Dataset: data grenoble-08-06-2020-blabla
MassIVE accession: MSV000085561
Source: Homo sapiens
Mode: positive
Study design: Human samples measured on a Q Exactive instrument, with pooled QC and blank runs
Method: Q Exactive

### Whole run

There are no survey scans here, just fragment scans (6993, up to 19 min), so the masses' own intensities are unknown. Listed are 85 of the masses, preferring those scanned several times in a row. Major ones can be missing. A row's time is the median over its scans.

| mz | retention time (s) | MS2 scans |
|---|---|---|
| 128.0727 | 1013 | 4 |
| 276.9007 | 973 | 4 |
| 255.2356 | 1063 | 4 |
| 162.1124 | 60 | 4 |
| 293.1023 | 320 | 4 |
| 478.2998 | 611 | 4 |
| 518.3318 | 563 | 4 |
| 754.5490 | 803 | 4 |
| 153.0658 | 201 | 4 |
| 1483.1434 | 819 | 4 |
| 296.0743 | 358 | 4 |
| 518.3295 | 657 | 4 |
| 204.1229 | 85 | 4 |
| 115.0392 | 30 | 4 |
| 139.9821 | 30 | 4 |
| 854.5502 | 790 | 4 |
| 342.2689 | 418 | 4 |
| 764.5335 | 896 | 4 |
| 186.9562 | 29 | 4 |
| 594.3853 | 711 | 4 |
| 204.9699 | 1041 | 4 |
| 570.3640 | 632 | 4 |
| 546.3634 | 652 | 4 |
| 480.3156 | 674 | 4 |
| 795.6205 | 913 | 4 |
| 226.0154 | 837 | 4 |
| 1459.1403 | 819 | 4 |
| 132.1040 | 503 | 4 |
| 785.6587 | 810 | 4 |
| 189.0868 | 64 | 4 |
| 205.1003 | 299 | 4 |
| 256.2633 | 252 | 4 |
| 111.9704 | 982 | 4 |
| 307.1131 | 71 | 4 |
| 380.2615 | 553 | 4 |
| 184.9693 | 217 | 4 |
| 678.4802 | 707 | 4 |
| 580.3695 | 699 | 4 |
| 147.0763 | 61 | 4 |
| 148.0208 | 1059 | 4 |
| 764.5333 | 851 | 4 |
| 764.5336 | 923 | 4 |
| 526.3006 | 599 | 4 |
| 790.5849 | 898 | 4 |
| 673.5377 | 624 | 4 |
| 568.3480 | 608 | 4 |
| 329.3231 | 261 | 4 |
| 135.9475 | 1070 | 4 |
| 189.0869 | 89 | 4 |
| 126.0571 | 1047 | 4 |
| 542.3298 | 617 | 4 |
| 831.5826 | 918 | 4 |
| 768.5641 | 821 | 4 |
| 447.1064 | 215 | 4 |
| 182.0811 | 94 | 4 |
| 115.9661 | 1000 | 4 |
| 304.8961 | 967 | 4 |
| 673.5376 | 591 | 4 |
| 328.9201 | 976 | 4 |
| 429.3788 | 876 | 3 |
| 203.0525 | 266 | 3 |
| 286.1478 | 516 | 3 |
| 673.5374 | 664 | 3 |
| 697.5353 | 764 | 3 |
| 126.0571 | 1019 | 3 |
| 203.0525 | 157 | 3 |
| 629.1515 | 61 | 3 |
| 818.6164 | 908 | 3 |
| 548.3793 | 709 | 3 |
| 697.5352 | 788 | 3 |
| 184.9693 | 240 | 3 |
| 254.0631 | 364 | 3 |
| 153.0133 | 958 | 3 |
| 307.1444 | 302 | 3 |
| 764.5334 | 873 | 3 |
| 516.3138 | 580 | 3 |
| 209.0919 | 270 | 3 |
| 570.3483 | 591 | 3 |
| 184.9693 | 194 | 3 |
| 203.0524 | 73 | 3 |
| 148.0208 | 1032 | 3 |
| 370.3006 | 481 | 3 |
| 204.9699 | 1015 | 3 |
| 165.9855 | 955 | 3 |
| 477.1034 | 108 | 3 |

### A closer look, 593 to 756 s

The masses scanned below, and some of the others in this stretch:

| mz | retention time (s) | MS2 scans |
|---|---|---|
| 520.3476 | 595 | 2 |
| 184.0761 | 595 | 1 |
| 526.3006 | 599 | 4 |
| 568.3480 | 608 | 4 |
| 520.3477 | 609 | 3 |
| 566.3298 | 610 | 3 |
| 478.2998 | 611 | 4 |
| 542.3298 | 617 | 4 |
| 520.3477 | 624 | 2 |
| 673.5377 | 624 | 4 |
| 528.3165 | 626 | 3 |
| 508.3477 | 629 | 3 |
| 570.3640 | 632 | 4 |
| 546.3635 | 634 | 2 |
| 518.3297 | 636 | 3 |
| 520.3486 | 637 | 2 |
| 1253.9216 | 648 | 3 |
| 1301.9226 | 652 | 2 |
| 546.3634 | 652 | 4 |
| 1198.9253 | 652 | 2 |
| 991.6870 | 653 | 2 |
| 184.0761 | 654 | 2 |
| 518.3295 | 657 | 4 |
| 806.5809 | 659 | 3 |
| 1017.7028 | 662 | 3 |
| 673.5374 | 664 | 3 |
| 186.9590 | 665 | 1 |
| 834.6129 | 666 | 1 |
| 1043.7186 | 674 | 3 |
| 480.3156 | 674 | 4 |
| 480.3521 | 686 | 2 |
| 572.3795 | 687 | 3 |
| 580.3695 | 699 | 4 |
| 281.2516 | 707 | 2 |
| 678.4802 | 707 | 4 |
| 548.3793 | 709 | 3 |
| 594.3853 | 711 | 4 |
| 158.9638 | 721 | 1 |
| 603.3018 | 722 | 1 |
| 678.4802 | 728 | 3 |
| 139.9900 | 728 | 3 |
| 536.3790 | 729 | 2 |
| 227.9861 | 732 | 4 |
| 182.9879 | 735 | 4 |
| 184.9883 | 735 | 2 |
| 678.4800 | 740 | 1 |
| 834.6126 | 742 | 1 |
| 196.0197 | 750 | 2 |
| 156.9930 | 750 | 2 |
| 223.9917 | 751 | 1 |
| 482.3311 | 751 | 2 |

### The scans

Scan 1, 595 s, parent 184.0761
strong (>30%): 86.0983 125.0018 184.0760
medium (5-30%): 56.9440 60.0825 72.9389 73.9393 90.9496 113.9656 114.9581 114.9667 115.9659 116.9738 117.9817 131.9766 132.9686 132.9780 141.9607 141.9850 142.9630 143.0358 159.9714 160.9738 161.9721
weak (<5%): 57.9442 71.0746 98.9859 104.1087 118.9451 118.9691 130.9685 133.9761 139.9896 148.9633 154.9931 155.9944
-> Ion formula probably C12H10NO+. Possibly formed in the source. Much of the strong signal is not assigned to this ion.

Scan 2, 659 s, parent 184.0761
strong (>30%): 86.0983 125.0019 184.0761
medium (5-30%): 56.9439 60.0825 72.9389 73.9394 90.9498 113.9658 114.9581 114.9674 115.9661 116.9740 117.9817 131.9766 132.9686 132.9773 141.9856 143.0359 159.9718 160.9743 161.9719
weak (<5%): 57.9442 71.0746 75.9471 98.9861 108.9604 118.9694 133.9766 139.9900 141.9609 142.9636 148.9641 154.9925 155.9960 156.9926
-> Ion formula probably C12H10NO+. Possibly formed in the source.

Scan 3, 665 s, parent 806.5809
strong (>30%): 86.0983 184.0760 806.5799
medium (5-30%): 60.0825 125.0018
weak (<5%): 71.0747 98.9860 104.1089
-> Ion formula probably C45H86KNO6P+. Another ion of the same compound would help confirm this. (p = 0.75).
Peaks:
806.5799: C45H86KNO6P+ precursor
184.0760: C12H10NO+

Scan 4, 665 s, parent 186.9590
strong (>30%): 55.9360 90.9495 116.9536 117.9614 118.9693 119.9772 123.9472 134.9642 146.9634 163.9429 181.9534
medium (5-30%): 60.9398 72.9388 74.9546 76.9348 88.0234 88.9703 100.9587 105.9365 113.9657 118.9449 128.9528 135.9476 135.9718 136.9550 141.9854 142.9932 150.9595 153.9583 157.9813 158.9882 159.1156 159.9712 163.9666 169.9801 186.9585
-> Reads as inorganic or metal-containing ion. (p = 0.80)

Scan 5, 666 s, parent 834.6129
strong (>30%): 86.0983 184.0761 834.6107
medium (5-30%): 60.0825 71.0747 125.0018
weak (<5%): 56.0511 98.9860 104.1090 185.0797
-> Ion formula C47H90KNO6P+; adduct and structure open. Another ion of the same compound would help confirm this. (p = 0.98).
Peaks:
834.6107: C47H90KNO6P+ precursor
184.0761: C12H10NO+

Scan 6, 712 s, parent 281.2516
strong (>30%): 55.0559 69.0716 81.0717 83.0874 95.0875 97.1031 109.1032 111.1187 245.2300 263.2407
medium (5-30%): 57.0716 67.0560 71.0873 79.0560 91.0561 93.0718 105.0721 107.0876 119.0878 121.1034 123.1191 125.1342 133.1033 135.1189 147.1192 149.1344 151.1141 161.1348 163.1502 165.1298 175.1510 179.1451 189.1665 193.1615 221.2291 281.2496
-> Precursor loses H2O to 263.2407, 2 H2O to 245.2300.

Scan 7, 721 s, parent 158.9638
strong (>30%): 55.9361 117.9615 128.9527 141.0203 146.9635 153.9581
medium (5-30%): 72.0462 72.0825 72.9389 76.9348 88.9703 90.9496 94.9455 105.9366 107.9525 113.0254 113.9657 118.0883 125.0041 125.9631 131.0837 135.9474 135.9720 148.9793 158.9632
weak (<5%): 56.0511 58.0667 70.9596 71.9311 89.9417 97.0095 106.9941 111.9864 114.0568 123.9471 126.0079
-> Reads as salt cluster ion. (p = 0.80)

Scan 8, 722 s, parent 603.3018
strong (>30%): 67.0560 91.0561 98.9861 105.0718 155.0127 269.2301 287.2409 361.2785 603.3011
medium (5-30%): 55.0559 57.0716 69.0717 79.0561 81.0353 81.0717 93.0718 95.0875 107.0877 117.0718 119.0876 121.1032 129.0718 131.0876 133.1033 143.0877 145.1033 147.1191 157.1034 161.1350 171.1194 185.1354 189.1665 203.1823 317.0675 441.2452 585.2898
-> Ion formula probably C30H43N4O9+. This spectrum alone may not be enough to confirm it. Much of the strong signal is not assigned to this ion.

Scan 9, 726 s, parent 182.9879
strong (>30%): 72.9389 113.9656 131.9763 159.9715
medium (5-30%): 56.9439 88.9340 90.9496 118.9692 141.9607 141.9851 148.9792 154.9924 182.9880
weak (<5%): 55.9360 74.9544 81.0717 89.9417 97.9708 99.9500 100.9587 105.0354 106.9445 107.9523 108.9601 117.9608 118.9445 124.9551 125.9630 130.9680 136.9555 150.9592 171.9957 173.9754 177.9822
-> Reads as inorganic or metal-containing ion. (p = 0.80)

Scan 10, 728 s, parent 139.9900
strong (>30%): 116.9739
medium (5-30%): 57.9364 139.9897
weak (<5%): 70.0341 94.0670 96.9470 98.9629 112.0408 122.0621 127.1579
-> Reads as inorganic or metal-containing ion. (p = 0.80)

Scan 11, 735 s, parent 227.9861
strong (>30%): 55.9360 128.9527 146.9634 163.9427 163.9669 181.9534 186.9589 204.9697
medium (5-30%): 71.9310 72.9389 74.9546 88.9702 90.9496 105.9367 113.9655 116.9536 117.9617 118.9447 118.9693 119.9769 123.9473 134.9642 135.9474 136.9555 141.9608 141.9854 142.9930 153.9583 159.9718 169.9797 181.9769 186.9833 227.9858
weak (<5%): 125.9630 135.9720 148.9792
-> Reads as inorganic or metal-containing ion. (p = 0.80)

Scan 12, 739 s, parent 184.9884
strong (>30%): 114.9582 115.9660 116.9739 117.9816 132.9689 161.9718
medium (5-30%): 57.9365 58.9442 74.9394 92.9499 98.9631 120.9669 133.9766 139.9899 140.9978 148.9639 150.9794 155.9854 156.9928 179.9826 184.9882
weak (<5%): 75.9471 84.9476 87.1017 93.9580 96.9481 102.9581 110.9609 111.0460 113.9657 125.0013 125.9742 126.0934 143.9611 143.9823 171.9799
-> Reads as inorganic or metal-containing ion. (p = 0.80)

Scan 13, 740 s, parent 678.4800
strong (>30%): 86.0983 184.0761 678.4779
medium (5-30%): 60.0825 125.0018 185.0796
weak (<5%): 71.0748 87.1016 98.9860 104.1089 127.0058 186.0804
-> Ion formula probably C37H70NNaO6P+. Another ion of the same compound would help confirm this. (p = 0.66).
Peaks:
678.4779: C37H70NNaO6P+ precursor
184.0761: C12H10NO+

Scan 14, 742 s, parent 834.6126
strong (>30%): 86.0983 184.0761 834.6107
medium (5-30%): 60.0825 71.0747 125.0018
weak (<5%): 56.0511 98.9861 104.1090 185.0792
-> Ion formula C47H90KNO6P+; adduct and structure open. Another ion of the same compound would help confirm this. (p = 0.98).
Peaks:
834.6107: C47H90KNO6P+ precursor
184.0761: C12H10NO+

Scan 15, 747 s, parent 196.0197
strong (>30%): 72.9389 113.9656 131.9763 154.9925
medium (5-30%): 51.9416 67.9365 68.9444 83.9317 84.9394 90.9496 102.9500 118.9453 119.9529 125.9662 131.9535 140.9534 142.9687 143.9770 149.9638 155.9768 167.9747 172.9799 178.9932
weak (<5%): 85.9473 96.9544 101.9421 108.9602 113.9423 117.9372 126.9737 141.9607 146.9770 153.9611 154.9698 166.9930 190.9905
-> Reads as inorganic or metal-containing ion. (p = 0.80)

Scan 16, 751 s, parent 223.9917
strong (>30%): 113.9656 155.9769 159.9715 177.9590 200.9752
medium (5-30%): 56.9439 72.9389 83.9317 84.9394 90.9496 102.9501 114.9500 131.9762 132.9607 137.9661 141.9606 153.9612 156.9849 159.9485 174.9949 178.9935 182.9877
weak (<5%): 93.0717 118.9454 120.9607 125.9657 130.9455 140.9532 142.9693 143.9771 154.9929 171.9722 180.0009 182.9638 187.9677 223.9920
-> Reads as inorganic or metal-containing ion. (p = 0.80)

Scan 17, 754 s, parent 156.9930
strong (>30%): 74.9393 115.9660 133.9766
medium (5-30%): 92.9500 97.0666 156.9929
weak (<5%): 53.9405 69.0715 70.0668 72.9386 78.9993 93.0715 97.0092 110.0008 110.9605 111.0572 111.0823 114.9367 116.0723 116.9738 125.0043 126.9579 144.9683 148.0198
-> Reads as inorganic or metal-containing ion. (p = 0.80)

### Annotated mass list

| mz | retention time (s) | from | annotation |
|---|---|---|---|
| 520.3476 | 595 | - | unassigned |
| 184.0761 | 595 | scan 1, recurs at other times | tentatively C12H10NO+ (the spectrum may be mixed) (perhaps background, or a peak's tail) |
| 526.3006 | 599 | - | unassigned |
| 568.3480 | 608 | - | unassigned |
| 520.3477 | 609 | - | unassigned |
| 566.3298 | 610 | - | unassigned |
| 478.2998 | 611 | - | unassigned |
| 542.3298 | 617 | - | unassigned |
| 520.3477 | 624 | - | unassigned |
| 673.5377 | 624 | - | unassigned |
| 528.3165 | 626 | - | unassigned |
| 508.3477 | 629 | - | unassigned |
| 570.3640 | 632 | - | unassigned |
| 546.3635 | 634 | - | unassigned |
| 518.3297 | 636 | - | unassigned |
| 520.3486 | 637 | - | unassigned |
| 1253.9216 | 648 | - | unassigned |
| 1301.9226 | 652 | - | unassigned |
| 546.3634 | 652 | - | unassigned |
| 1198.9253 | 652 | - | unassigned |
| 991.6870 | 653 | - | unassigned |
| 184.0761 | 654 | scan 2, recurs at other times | tentatively C12H10NO+ (perhaps background, or a peak's tail) |
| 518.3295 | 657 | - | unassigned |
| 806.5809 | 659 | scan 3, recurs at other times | tentatively C45H86KNO6P+ (perhaps background, or a peak's tail) |
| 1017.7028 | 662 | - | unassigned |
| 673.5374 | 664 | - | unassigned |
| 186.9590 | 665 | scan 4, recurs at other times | probably an inorganic or metal-containing ion (perhaps background, or a peak's tail) |
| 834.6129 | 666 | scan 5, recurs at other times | probably C47H90KNO6P+ (perhaps background, or a peak's tail) |
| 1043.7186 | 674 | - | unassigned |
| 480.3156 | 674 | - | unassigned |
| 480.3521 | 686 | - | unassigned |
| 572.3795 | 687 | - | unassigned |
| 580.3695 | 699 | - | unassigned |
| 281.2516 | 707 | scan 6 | unassigned |
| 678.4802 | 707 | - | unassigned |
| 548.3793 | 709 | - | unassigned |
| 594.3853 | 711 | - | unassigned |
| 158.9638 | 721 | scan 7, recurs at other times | probably a salt cluster ion (perhaps background, or a peak's tail) |
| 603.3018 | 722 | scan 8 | tentatively C30H43N4O9+ (the spectrum may be mixed) |
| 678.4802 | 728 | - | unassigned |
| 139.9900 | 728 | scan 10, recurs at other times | probably an inorganic or metal-containing ion (perhaps background, or a peak's tail) |
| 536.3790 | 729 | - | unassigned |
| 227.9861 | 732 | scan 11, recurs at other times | probably an inorganic or metal-containing ion (perhaps background, or a peak's tail) |
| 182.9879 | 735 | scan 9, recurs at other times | probably an inorganic or metal-containing ion (perhaps background, or a peak's tail) |
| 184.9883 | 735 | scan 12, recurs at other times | probably an inorganic or metal-containing ion (perhaps background, or a peak's tail) |
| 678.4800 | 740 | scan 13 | tentatively C37H70NNaO6P+ |
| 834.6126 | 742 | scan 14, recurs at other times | probably C47H90KNO6P+ (perhaps background, or a peak's tail) |
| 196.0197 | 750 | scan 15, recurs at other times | probably an inorganic or metal-containing ion (perhaps background, or a peak's tail) |
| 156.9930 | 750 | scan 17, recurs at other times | probably an inorganic or metal-containing ion (perhaps background, or a peak's tail) |
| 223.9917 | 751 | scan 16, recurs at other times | probably an inorganic or metal-containing ion (perhaps background, or a peak's tail) |
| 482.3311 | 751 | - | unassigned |